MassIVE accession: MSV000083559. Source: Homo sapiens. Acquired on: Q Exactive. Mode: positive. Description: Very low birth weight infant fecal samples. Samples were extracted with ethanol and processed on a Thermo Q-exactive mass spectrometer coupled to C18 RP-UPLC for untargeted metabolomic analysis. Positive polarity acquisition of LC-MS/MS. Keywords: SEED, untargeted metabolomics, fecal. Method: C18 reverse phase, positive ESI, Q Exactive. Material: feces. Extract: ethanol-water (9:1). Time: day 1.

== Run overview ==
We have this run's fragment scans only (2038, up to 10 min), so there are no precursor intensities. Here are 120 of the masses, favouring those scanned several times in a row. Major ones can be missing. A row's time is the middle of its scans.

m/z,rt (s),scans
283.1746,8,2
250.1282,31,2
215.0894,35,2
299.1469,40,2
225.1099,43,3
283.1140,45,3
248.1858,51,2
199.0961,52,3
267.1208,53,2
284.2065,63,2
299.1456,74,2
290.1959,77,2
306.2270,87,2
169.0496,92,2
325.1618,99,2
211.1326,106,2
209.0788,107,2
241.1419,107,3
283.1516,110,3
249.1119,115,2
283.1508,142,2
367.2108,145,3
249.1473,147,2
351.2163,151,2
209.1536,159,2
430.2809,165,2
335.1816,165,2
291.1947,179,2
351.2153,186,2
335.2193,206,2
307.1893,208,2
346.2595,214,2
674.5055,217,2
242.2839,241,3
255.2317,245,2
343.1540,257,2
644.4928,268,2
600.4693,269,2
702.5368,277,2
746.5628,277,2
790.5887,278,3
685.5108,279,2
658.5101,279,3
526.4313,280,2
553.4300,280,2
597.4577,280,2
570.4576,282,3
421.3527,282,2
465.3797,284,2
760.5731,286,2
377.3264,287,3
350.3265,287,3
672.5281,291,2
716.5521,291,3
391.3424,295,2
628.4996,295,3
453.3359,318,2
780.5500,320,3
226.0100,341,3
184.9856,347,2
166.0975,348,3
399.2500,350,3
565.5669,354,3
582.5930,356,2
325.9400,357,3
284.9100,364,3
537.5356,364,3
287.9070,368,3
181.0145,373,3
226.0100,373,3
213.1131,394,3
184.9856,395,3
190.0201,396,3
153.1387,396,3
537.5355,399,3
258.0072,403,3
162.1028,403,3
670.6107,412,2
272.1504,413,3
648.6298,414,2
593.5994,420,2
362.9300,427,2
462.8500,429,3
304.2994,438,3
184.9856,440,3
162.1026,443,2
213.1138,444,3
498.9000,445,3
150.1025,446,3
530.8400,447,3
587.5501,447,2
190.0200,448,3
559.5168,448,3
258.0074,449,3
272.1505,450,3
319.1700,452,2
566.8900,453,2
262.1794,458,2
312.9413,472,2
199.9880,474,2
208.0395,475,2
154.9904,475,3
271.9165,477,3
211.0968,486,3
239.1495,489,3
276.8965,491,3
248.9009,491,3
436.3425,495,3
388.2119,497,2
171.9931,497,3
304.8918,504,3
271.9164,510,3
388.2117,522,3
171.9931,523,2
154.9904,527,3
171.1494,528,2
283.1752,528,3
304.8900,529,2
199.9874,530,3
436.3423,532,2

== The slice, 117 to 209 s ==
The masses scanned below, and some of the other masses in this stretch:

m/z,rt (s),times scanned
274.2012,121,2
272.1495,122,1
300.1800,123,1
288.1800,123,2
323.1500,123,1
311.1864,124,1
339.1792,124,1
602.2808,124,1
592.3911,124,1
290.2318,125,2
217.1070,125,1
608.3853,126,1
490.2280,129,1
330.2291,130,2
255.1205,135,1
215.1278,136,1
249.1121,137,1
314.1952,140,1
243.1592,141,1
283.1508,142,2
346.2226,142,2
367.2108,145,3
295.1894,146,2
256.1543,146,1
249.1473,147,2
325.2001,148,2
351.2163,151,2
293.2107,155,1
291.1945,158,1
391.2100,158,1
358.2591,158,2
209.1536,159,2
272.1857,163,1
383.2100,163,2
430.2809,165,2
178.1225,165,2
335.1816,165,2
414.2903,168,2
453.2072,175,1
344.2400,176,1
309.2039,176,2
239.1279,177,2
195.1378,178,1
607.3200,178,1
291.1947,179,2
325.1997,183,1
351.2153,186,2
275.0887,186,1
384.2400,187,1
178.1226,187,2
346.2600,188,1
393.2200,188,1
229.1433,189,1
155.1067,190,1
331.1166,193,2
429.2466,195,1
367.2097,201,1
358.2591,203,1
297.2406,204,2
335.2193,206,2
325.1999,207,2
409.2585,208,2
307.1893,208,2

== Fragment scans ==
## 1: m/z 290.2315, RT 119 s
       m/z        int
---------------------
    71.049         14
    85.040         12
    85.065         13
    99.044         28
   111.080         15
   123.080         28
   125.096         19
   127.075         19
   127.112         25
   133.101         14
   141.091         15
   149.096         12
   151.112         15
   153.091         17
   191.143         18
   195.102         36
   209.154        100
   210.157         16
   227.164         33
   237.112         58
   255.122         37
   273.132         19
Ion formula probably C15H32NO4+. (p = 0.61).
Peaks:
71.049 C4H7O+
85.065 C5H9O+
99.044 C5H7O2+
111.080 C7H11O+
123.080 C8H11O+
125.096 C8H13O+
127.075 C7H11O2+
127.112 C8H15O+
133.101 C10H13+
141.091 C8H13O2+
149.096 C10H13O+
151.112 C10H15O+
153.091 C9H13O2+
191.143 C13H19O+
209.154 C13H21O2+
227.164 C13H23O3+

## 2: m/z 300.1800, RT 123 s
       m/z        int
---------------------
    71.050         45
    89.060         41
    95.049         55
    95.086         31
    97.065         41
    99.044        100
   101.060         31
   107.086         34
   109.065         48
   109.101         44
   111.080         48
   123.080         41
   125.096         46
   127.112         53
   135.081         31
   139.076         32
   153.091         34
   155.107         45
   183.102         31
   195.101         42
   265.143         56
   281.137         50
Ion formula probably C15H26NO5+. (p = 0.89).
Peaks:
71.050 C4H7O+
89.060 C4H9O2+
95.049 C6H7O+
95.086 C7H11+
97.065 C6H9O+
99.044 C5H7O2+
101.060 C5H9O2+
107.086 C8H11+
109.065 C7H9O+
109.101 C8H13+
111.080 C7H11O+
123.080 C8H11O+
125.096 C8H13O+
127.112 C8H15O+
135.081 C9H11O+
139.076 C8H11O2+
153.091 C9H13O2+
155.107 C9H15O2+
183.102 C10H15O3+
195.101 C11H15O3+
265.143 C15H21O4+ (loss of H2O + NH3)

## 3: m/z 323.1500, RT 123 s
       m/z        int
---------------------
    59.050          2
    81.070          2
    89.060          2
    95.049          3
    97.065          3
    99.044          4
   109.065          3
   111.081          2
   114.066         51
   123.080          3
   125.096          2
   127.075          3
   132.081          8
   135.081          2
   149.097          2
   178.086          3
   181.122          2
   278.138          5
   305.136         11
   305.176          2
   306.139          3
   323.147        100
Ion formula probably C17H23O6+. This scan alone may not settle the call.

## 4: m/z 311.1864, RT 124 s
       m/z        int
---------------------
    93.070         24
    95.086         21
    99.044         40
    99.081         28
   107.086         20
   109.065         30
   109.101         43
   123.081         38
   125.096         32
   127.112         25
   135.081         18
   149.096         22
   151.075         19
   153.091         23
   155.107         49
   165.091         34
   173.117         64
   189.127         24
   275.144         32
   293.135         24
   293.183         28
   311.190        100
Tentative formulas, best first: C17H27O5+, score 0.20. Small ions: 109.101 C8H13+, 107.086 C8H11+, 95.086 C7H11+, 93.070 C7H9+.

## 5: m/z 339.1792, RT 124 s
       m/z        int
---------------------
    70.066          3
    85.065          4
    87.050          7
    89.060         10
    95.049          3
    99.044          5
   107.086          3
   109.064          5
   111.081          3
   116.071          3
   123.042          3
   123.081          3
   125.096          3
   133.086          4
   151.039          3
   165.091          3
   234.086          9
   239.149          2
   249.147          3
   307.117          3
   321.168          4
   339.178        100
Losses from the precursor: H2O to 321.168. Small ions: 116.071 C5H10NO2+, 107.086 C8H11+, 89.060 C4H9O2+, 70.066 C4H8N+. Often a marker: 89.060 (polyethylene glycol unit), 70.066 (proline immonium); isomers are possible.

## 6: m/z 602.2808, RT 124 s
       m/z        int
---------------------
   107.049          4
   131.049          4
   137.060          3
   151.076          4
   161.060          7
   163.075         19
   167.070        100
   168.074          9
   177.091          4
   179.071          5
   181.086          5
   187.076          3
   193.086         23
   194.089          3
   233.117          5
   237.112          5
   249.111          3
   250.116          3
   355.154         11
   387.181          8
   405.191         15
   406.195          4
[M+NH4]+ of C28H40O13; a weak lead is COc1cc(CC(CO)C(COC2OC(CO)C(O)C(O)C2O)Cc2cc(OC)c(O)c(OC)c2)cc(OC)c1O or something close to it. (p = 0.51).
Ranked candidates for C28H40O13 [M+NH4]+:
COc1cc(CC(CO)C(COC2OC(CO)C(O)C(O)C2O)Cc2cc(OC)c(O)c(OC)c2)cc(OC)c1O, p=23%
COCC(Cc1cc(OC)c(O)c(OC)c1)C(COC1OC(CO)C(O)C(O)C1O)Cc1cc(O)c(O)c(OC)c1, p=4%
COc1cc(CC(CO)C(CO)Cc2cc(OC)c(OC3OC(CO)C(O)C(O)C3O)c(OC)c2)cc(OC)c1O, p=3%
something else, p=70%
Peaks:
131.049 C9H7O+
151.076 C9H11O2+
161.060 C10H9O2+
163.075 C10H11O2+
167.070 C9H11O3+
179.071 C10H11O3+
181.086 C10H13O3+
193.086 C11H13O3+
233.117 C14H17O3+
237.112 C13H17O4+
405.191 C22H29O7+

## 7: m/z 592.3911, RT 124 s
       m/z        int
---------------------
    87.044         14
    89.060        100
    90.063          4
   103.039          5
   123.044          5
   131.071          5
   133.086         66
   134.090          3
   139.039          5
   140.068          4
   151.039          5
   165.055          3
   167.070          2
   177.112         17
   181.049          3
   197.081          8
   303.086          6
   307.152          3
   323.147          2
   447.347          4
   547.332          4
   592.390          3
Ion C26H58NO13+, likely [M+NH4]+ of C26H54O13; structure open. (p = 0.75). Likely class: Organooxygen compounds.
Ranked candidates for C26H54O13 [M+NH4]+:
CCOCCOCCOCCOCCOCCOCCOCCOCCOCCOCCOCCOCCO, p=43%
OCCOCCOCCOCCOCCOCCCCOCCOCCOCCOCCOCCOCCO, p=5%
something else, p=52%
Peaks:
87.044 C4H7O2+
89.060 C4H9O2+
103.039 C4H7O3+
123.044 C7H7O2+
131.071 C6H11O3+
133.086 C6H13O3+
139.039 C7H7O3+
151.039 C8H7O3+
177.112 C8H17O4+
197.081 C10H13O4+
547.332 C24H51O13+ (loss of C2H7N)
592.390 C26H58NO13+ precursor

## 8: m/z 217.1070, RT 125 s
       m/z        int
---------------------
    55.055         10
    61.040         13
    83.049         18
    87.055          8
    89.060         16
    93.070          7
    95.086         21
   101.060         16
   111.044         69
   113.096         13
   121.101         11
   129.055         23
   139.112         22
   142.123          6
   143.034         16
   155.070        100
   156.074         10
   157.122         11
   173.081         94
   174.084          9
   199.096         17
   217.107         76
[M+H]+ of C10H16O5; best candidate, uncertain: Lactone G (AA-DEG), O=C1CCCCC(=O)OCCOCCO1. (p = 0.59).
Ranked candidates for C10H16O5 [M+H]+:
Lactone G (AA-DEG), O=C1CCCCC(=O)OCCOCCO1, p=59%
something else, p=41%
Peaks:
55.055 C4H7+
83.049 C5H7O+
89.060 C4H9O2+
93.070 C7H9+
95.086 C7H11+
101.060 C5H9O2+
111.044 C6H7O2+
113.096 C7H13O+
121.101 C9H13+ (loss of CH4O5)
129.055 C6H9O3+ (loss of C4H8O2)
139.112 C9H15O+ (loss of CH2O4)
143.034 C6H7O4+ (loss of C4H10O)
155.070 C8H11O3+ (loss of C2H6O2)
173.081 C8H13O4+ (loss of C2H4O)
199.096 C10H15O4+ (loss of H2O)
217.107 C10H17O5+ precursor

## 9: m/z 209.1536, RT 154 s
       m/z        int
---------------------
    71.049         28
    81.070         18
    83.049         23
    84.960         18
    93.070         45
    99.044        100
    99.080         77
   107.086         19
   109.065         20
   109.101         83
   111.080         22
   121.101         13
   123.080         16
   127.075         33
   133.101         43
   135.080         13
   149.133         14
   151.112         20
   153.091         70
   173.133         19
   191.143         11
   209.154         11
The ion is C13H21O2+. (p = 1.00).
Peaks:
71.049 C4H7O+
81.070 C6H9+
83.049 C5H7O+
93.070 C7H9+
99.044 C5H7O2+
99.080 C6H11O+
107.086 C8H11+
109.065 C7H9O+
109.101 C8H13+
111.080 C7H11O+ (loss of C6H10O)
121.101 C9H13+ (loss of C4H8O2)
123.080 C8H11O+ (loss of C5H10O)
127.075 C7H11O2+ (loss of C6H10)
133.101 C10H13+ (loss of C3H8O2)
135.080 C9H11O+ (loss of C4H10O)
149.133 C11H17+ (loss of C2H4O2)
151.112 C10H15O+ (loss of C3H6O)
153.091 C9H13O2+ (loss of C4H8)
173.133 C13H17+ (loss of 2 H2O)
191.143 C13H19O+ (loss of H2O)
209.154 C13H21O2+ precursor

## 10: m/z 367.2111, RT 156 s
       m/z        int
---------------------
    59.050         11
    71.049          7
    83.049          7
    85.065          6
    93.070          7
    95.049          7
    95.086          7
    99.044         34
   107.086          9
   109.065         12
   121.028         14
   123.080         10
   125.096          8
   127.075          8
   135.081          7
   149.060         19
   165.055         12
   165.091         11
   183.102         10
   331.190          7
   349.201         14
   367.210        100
The ion is C20H31O6+. (p = 0.93).
Peaks:
59.050 C3H7O+
71.049 C4H7O+
83.049 C5H7O+
85.065 C5H9O+
93.070 C7H9+
95.049 C6H7O+
95.086 C7H11+
99.044 C5H7O2+
107.086 C8H11+
109.065 C7H9O+
121.028 C7H5O2+
123.080 C8H11O+
125.096 C8H13O+
127.075 C7H11O2+
135.081 C9H11O+
149.060 C9H9O2+
165.055 C9H9O3+
165.091 C10H13O2+
183.102 C10H15O3+
331.190 C20H27O4+ (loss of 2 H2O)
349.201 C20H29O5+ (loss of H2O)
367.210 C20H31O6+ precursor

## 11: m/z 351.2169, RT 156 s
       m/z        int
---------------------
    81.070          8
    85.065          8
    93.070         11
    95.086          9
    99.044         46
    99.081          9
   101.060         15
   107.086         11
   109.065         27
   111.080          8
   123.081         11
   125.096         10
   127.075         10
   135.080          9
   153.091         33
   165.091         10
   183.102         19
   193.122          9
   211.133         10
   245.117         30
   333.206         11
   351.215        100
The ion is C20H31O5+. (p = 1.00).
Peaks:
81.070 C6H9+
85.065 C5H9O+
93.070 C7H9+
95.086 C7H11+
99.044 C5H7O2+
99.081 C6H11O+
101.060 C5H9O2+
107.086 C8H11+
109.065 C7H9O+
111.080 C7H11O+
123.081 C8H11O+
125.096 C8H13O+
127.075 C7H11O2+
135.080 C9H11O+
153.091 C9H13O2+
165.091 C10H13O2+
183.102 C10H15O3+
193.122 C12H17O2+
211.133 C12H19O3+
333.206 C20H29O4+ (loss of H2O)
351.215 C20H31O5+ precursor

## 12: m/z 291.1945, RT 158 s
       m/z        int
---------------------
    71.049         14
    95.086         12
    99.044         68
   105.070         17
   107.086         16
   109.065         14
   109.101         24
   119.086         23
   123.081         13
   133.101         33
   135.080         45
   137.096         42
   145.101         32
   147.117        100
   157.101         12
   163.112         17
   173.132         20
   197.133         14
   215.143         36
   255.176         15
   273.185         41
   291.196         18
The ion is C18H27O3+. (p = 1.00).
Peaks:
71.049 C4H7O+
95.086 C7H11+
99.044 C5H7O2+
105.070 C8H9+
107.086 C8H11+
109.065 C7H9O+
109.101 C8H13+
119.086 C9H11+
123.081 C8H11O+
133.101 C10H13+
135.080 C9H11O+
137.096 C9H13O+
145.101 C11H13+
147.117 C11H15+
157.101 C12H13+
163.112 C11H15O+
173.132 C13H17+
197.133 C15H17+
215.143 C15H19O+ (loss of C3H8O2)
255.176 C18H23O+ (loss of 2 H2O)
273.185 C18H25O2+ (loss of H2O)
291.196 C18H27O3+ precursor

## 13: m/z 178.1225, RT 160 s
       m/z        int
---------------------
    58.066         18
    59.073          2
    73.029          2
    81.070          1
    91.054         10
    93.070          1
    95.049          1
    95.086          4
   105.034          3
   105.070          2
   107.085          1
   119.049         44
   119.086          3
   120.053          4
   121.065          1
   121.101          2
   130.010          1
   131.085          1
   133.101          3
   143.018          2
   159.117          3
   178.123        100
The ion is C11H16NO+. (p = 1.00).
Ranked candidates for C11H16NO [M]+:
(2-formylphenyl)methyl-trimethylazanium, C[N+](C)(C)Cc1ccccc1C=O, p=16%
trimethyl(phenacyl)azanium, C[N+](C)(C)CC(=O)c1ccccc1, p=9%
(3-formylphenyl)methyl-trimethylazanium, C[N+](C)(C)Cc1cccc(C=O)c1, p=6%
something else, p=69%
Peaks:
58.066 C3H8N+
91.054 C7H7+ (loss of C4H9NO)
95.086 C7H11+ (loss of C4H5NO)
105.034 C7H5O+ (loss of C4H11N)
105.070 C8H9+ (loss of C3H7NO)
119.049 C8H7O+ (loss of C3H9N)
119.086 C9H11+ (loss of C2H5NO)
133.101 C10H13+ (loss of CH3NO)
178.123 C11H16NO+ precursor

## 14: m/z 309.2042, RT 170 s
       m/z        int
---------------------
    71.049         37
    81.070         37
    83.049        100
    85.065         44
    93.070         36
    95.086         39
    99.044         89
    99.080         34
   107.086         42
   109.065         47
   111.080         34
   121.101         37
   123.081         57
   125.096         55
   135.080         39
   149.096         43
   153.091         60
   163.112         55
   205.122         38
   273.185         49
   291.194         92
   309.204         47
The ion is C18H29O4+. (p = 0.99).
Peaks:
71.049 C4H7O+
81.070 C6H9+
83.049 C5H7O+
85.065 C5H9O+
93.070 C7H9+
95.086 C7H11+
99.044 C5H7O2+
99.080 C6H11O+
107.086 C8H11+
109.065 C7H9O+
111.080 C7H11O+
121.101 C9H13+
123.081 C8H11O+
125.096 C8H13O+
135.080 C9H11O+
149.096 C10H13O+
153.091 C9H13O2+
163.112 C11H15O+
205.122 C13H17O2+
273.185 C18H25O2+ (loss of 2 H2O)
291.194 C18H27O3+ (loss of H2O)
309.204 C18H29O4+ precursor

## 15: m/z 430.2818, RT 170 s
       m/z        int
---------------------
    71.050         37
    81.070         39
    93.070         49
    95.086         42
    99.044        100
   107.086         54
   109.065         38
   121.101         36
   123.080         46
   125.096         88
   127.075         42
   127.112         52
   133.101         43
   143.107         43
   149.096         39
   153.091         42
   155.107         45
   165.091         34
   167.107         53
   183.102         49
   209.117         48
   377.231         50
Ion C22H40NO7+, likely [M+NH4]+ of C22H36O7; structure open. (p = 0.99).
Peaks:
71.050 C4H7O+
81.070 C6H9+
93.070 C7H9+
95.086 C7H11+
99.044 C5H7O2+
107.086 C8H11+
109.065 C7H9O+
121.101 C9H13+
123.080 C8H11O+
125.096 C8H13O+
127.075 C7H11O2+
127.112 C8H15O+
133.101 C10H13+
143.107 C8H15O2+
149.096 C10H13O+
153.091 C9H13O2+
155.107 C9H15O2+
165.091 C10H13O2+
167.107 C10H15O2+
183.102 C10H15O3+
209.117 C12H17O3+
377.231 C22H33O5+ (loss of 2 H2O + NH3)

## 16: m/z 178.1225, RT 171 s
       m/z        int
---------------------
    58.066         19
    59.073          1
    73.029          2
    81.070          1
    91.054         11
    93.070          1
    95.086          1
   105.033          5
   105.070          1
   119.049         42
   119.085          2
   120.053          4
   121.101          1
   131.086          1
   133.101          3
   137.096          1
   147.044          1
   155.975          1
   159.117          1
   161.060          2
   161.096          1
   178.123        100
The ion is C11H16NO+. (p = 1.00).
Ranked candidates for C11H16NO [M]+:
(2-formylphenyl)methyl-trimethylazanium, C[N+](C)(C)Cc1ccccc1C=O, p=16%
trimethyl(phenacyl)azanium, C[N+](C)(C)CC(=O)c1ccccc1, p=9%
(3-formylphenyl)methyl-trimethylazanium, C[N+](C)(C)Cc1cccc(C=O)c1, p=6%
something else, p=69%
Peaks:
58.066 C3H8N+
91.054 C7H7+ (loss of C4H9NO)
105.033 C7H5O+ (loss of C4H11N)
119.049 C8H7O+ (loss of C3H9N)
119.085 C9H11+ (loss of C2H5NO)
133.101 C10H13+ (loss of CH3NO)
178.123 C11H16NO+ precursor

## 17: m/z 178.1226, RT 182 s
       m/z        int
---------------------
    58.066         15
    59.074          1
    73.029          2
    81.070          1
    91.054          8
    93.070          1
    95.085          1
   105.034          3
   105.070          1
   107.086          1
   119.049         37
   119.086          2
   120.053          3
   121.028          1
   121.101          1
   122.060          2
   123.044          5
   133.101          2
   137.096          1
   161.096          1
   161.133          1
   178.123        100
The ion is C11H16NO+. (p = 1.00).
Ranked candidates for C11H16NO [M]+:
(3-formylphenyl)methyl-trimethylazanium, C[N+](C)(C)Cc1cccc(C=O)c1, p=34%
(2-formylphenyl)methyl-trimethylazanium, C[N+](C)(C)Cc1ccccc1C=O, p=27%
trimethyl(phenacyl)azanium, C[N+](C)(C)CC(=O)c1ccccc1, p=16%
(4-formylphenyl)methyl-trimethylazanium, C[N+](C)(C)Cc1ccc(C=O)cc1, p=4%
something else, p=19%
Peaks:
58.066 C3H8N+
91.054 C7H7+ (loss of C4H9NO)
105.034 C7H5O+ (loss of C4H11N)
119.049 C8H7O+ (loss of C3H9N)
119.086 C9H11+ (loss of C2H5NO)
122.060 C7H8NO+ (loss of C4H8)
133.101 C10H13+ (loss of CH3NO)
178.123 C11H16NO+ precursor

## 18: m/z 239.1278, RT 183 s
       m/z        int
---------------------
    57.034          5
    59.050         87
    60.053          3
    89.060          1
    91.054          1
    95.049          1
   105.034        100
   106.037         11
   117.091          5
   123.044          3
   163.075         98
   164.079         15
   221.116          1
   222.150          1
Ion C13H19O4+, likely [M+H]+ of C13H18O4; structure open. (p = 0.98). Likely class: Benzene and substituted derivatives.
Ranked candidates for C13H18O4 [M+H]+:
1-(1-hydroxypropan-2-yloxy)propan-2-yl benzoate, CC(CO)OCC(C)OC(=O)c1ccccc1, p=5%
3-(3-hydroxypropoxy)propyl benzoate, O=C(OCCCOCCCO)c1ccccc1, p=4%
1-(2-hydroxypropoxy)propan-2-yl benzoate, CC(O)COCC(C)OC(=O)c1ccccc1, p=3%
something else, p=88%
Peaks:
57.034 C3H5O+
59.050 C3H7O+
105.034 C7H5O+
117.091 C6H13O2+
163.075 C10H11O2+ (loss of C3H8O2)

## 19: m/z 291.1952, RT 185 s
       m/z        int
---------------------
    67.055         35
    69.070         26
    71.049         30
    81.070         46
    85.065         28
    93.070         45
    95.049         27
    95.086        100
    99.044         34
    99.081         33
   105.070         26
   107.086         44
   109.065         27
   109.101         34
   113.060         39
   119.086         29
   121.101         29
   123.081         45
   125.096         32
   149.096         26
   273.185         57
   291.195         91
The ion is C18H27O3+. (p = 1.00).
Peaks:
67.055 C5H7+
69.070 C5H9+
71.049 C4H7O+
81.070 C6H9+
85.065 C5H9O+
93.070 C7H9+
95.049 C6H7O+
95.086 C7H11+
99.044 C5H7O2+
99.081 C6H11O+
105.070 C8H9+
107.086 C8H11+
109.065 C7H9O+
109.101 C8H13+
113.060 C6H9O2+
119.086 C9H11+
121.101 C9H13+
123.081 C8H11O+
125.096 C8H13O+
149.096 C10H13O+
273.185 C18H25O2+ (loss of H2O)
291.195 C18H27O3+ precursor

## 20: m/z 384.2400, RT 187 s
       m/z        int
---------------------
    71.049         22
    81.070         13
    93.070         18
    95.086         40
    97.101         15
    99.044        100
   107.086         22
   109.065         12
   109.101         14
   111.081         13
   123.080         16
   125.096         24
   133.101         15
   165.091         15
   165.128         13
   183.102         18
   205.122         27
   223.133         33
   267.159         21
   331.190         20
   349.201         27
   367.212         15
Ion C20H34NO6+, likely [M+NH4]+ of C20H30O6; structure open. (p = 0.94).
Peaks:
71.049 C4H7O+
81.070 C6H9+
93.070 C7H9+
95.086 C7H11+
97.101 C7H13+
99.044 C5H7O2+
107.086 C8H11+
109.065 C7H9O+
109.101 C8H13+
111.081 C7H11O+
123.080 C8H11O+
125.096 C8H13O+
133.101 C10H13+
165.091 C10H13O2+
165.128 C11H17O+
183.102 C10H15O3+
205.122 C13H17O2+
223.133 C13H19O3+
267.159 C15H23O4+
331.190 C20H27O4+ (loss of 2 H2O + NH3)
349.201 C20H29O5+ (loss of H2O + NH3)
367.212 C20H31O6+ (loss of NH3)

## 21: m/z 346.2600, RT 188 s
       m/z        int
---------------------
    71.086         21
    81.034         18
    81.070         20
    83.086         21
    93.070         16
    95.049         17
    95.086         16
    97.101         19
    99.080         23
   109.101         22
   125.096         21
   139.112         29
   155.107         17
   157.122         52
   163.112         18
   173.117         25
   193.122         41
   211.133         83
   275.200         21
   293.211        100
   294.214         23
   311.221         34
Ion C18H36NO5+, likely [M+NH4]+ of C18H32O5; structure open. (p = 0.94).
Peaks:
71.086 C5H11+
81.034 C5H5O+
81.070 C6H9+
83.086 C6H11+
93.070 C7H9+
95.049 C6H7O+
95.086 C7H11+
97.101 C7H13+
99.080 C6H11O+
109.101 C8H13+
125.096 C8H13O+
139.112 C9H15O+
155.107 C9H15O2+
157.122 C9H17O2+
163.112 C11H15O+
173.117 C9H17O3+
275.200 C18H27O2+
293.211 C18H29O3+ (loss of 2 H2O + NH3)
311.221 C18H31O4+ (loss of H2O + NH3)

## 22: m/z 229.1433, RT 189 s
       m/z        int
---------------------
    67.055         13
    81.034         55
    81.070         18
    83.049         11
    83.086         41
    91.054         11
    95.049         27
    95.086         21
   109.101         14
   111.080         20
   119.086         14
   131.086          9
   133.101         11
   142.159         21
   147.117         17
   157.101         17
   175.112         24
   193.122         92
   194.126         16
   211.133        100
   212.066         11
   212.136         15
The ion is C12H21O4+. (p = 1.00).
Peaks:
67.055 C5H7+
81.034 C5H5O+
81.070 C6H9+
83.049 C5H7O+
83.086 C6H11+
91.054 C7H7+
95.049 C6H7O+
95.086 C7H11+
109.101 C8H13+
111.080 C7H11O+
119.086 C9H11+
131.086 C10H11+
133.101 C10H13+
147.117 C11H15+
157.101 C12H13+
175.112 C12H15O+ (loss of 3 H2O)
193.122 C12H17O2+ (loss of 2 H2O)
211.133 C12H19O3+ (loss of H2O)

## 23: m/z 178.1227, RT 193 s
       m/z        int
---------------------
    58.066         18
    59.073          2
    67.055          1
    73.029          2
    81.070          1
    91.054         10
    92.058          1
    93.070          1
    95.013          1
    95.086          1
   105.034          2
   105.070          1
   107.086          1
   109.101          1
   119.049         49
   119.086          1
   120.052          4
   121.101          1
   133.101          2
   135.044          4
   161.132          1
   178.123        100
The ion is C11H16NO+. (p = 1.00).
Ranked candidates for C11H16NO [M]+:
(3-formylphenyl)methyl-trimethylazanium, C[N+](C)(C)Cc1cccc(C=O)c1, p=34%
(2-formylphenyl)methyl-trimethylazanium, C[N+](C)(C)Cc1ccccc1C=O, p=27%
trimethyl(phenacyl)azanium, C[N+](C)(C)CC(=O)c1ccccc1, p=16%
(4-formylphenyl)methyl-trimethylazanium, C[N+](C)(C)Cc1ccc(C=O)cc1, p=4%
something else, p=19%
Peaks:
58.066 C3H8N+
91.054 C7H7+ (loss of C4H9NO)
119.049 C8H7O+ (loss of C3H9N)
133.101 C10H13+ (loss of CH3NO)
178.123 C11H16NO+ precursor

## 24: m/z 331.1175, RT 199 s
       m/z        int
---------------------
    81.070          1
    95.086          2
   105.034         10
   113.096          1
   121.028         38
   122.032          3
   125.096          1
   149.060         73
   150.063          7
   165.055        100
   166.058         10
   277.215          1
Ion C18H19O6+, likely [M+H]+ of C18H18O6; structure open. (p = 0.97).
Ranked candidates for C18H18O6 [M+H]+:
O=C(OCCOCCOC(=O)c1ccc(O)cc1)c1ccccc1 (in silico), p=15%
O=C(OCCOCCOC(=O)c1ccccc1O)c1ccccc1 (in silico), p=3%
something else, p=82%
Peaks:
105.034 C7H5O+
121.028 C7H5O2+
149.060 C9H9O2+
165.055 C9H9O3+

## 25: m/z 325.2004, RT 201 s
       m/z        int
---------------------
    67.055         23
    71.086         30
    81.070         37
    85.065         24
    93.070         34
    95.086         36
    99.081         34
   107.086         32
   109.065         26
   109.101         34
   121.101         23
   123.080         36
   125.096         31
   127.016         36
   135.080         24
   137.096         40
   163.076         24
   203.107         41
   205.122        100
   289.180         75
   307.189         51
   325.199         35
The ion is C18H29O5+. (p = 0.94).
Peaks:
67.055 C5H7+
71.086 C5H11+
81.070 C6H9+
85.065 C5H9O+
93.070 C7H9+
95.086 C7H11+
99.081 C6H11O+
107.086 C8H11+
109.065 C7H9O+
109.101 C8H13+
121.101 C9H13+
123.080 C8H11O+
125.096 C8H13O+
135.080 C9H11O+
137.096 C9H13O+
163.076 C10H11O2+
205.122 C13H17O2+
289.180 C18H25O3+ (loss of 2 H2O)
307.189 C18H27O4+ (loss of H2O)
325.199 C18H29O5+ precursor

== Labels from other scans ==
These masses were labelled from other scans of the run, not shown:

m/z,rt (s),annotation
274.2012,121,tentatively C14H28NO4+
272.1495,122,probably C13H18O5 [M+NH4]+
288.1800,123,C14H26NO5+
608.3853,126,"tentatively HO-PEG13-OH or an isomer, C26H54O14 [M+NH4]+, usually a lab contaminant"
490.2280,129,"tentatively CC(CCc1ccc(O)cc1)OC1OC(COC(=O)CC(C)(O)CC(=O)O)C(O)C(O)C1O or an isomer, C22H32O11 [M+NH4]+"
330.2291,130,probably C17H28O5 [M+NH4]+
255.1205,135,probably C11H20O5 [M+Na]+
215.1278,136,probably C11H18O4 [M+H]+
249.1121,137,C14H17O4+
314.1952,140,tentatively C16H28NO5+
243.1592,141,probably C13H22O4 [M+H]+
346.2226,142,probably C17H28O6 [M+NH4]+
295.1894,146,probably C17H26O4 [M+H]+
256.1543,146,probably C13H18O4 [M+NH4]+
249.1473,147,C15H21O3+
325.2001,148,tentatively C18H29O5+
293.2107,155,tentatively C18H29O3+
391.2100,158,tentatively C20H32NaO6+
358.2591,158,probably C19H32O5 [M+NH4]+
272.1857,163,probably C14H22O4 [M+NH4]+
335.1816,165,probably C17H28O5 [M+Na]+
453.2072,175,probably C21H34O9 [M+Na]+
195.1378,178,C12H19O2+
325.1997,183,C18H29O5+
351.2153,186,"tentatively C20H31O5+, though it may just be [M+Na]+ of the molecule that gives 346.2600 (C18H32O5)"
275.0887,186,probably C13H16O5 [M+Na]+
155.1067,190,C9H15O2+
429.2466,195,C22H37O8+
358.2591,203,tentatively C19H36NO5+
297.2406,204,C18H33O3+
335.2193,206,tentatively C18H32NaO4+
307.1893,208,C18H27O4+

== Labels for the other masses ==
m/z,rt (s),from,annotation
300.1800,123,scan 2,tentatively C15H26NO5+
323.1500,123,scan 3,tentatively C17H23O6+
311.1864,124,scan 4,no label
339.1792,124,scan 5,no label
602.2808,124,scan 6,"tentatively COc1cc(CC(CO)C(COC2OC(CO)C(O)C(O)C2O)Cc2cc(OC)c(O)c(OC)c2)cc(OC)c1O or an isomer, C28H40O13 [M+NH4]+"
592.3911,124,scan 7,"probably C26H54O13 [M+NH4]+, in a PEG-type series, so probably a contaminant"
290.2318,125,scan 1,tentatively C15H32NO4+
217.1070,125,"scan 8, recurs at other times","tentatively Lactone G (AA-DEG), C10H16O5 [M+H]+, usually a lab contaminant (perhaps background, or a peak's tail)"
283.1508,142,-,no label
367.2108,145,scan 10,C20H31O6+
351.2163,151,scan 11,C20H31O5+
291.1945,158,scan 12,C18H27O3+
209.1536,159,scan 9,C13H21O2+
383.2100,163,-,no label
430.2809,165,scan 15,probably C22H36O7 [M+NH4]+
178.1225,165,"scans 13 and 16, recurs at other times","C11H16NO+ (perhaps background, or a peak's tail)"
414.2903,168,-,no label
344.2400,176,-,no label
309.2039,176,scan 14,C18H29O4+
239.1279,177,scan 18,probably C13H18O4 [M+H]+
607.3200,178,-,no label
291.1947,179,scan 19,C18H27O3+
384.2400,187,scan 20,probably C20H30O6 [M+NH4]+
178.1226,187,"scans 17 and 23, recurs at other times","C11H16NO+ (perhaps background, or a peak's tail)"
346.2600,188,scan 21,probably C18H32O5 [M+NH4]+
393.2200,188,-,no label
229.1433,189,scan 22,C12H21O4+
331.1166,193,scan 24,probably C18H18O6 [M+H]+
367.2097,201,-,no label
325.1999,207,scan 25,C18H29O5+
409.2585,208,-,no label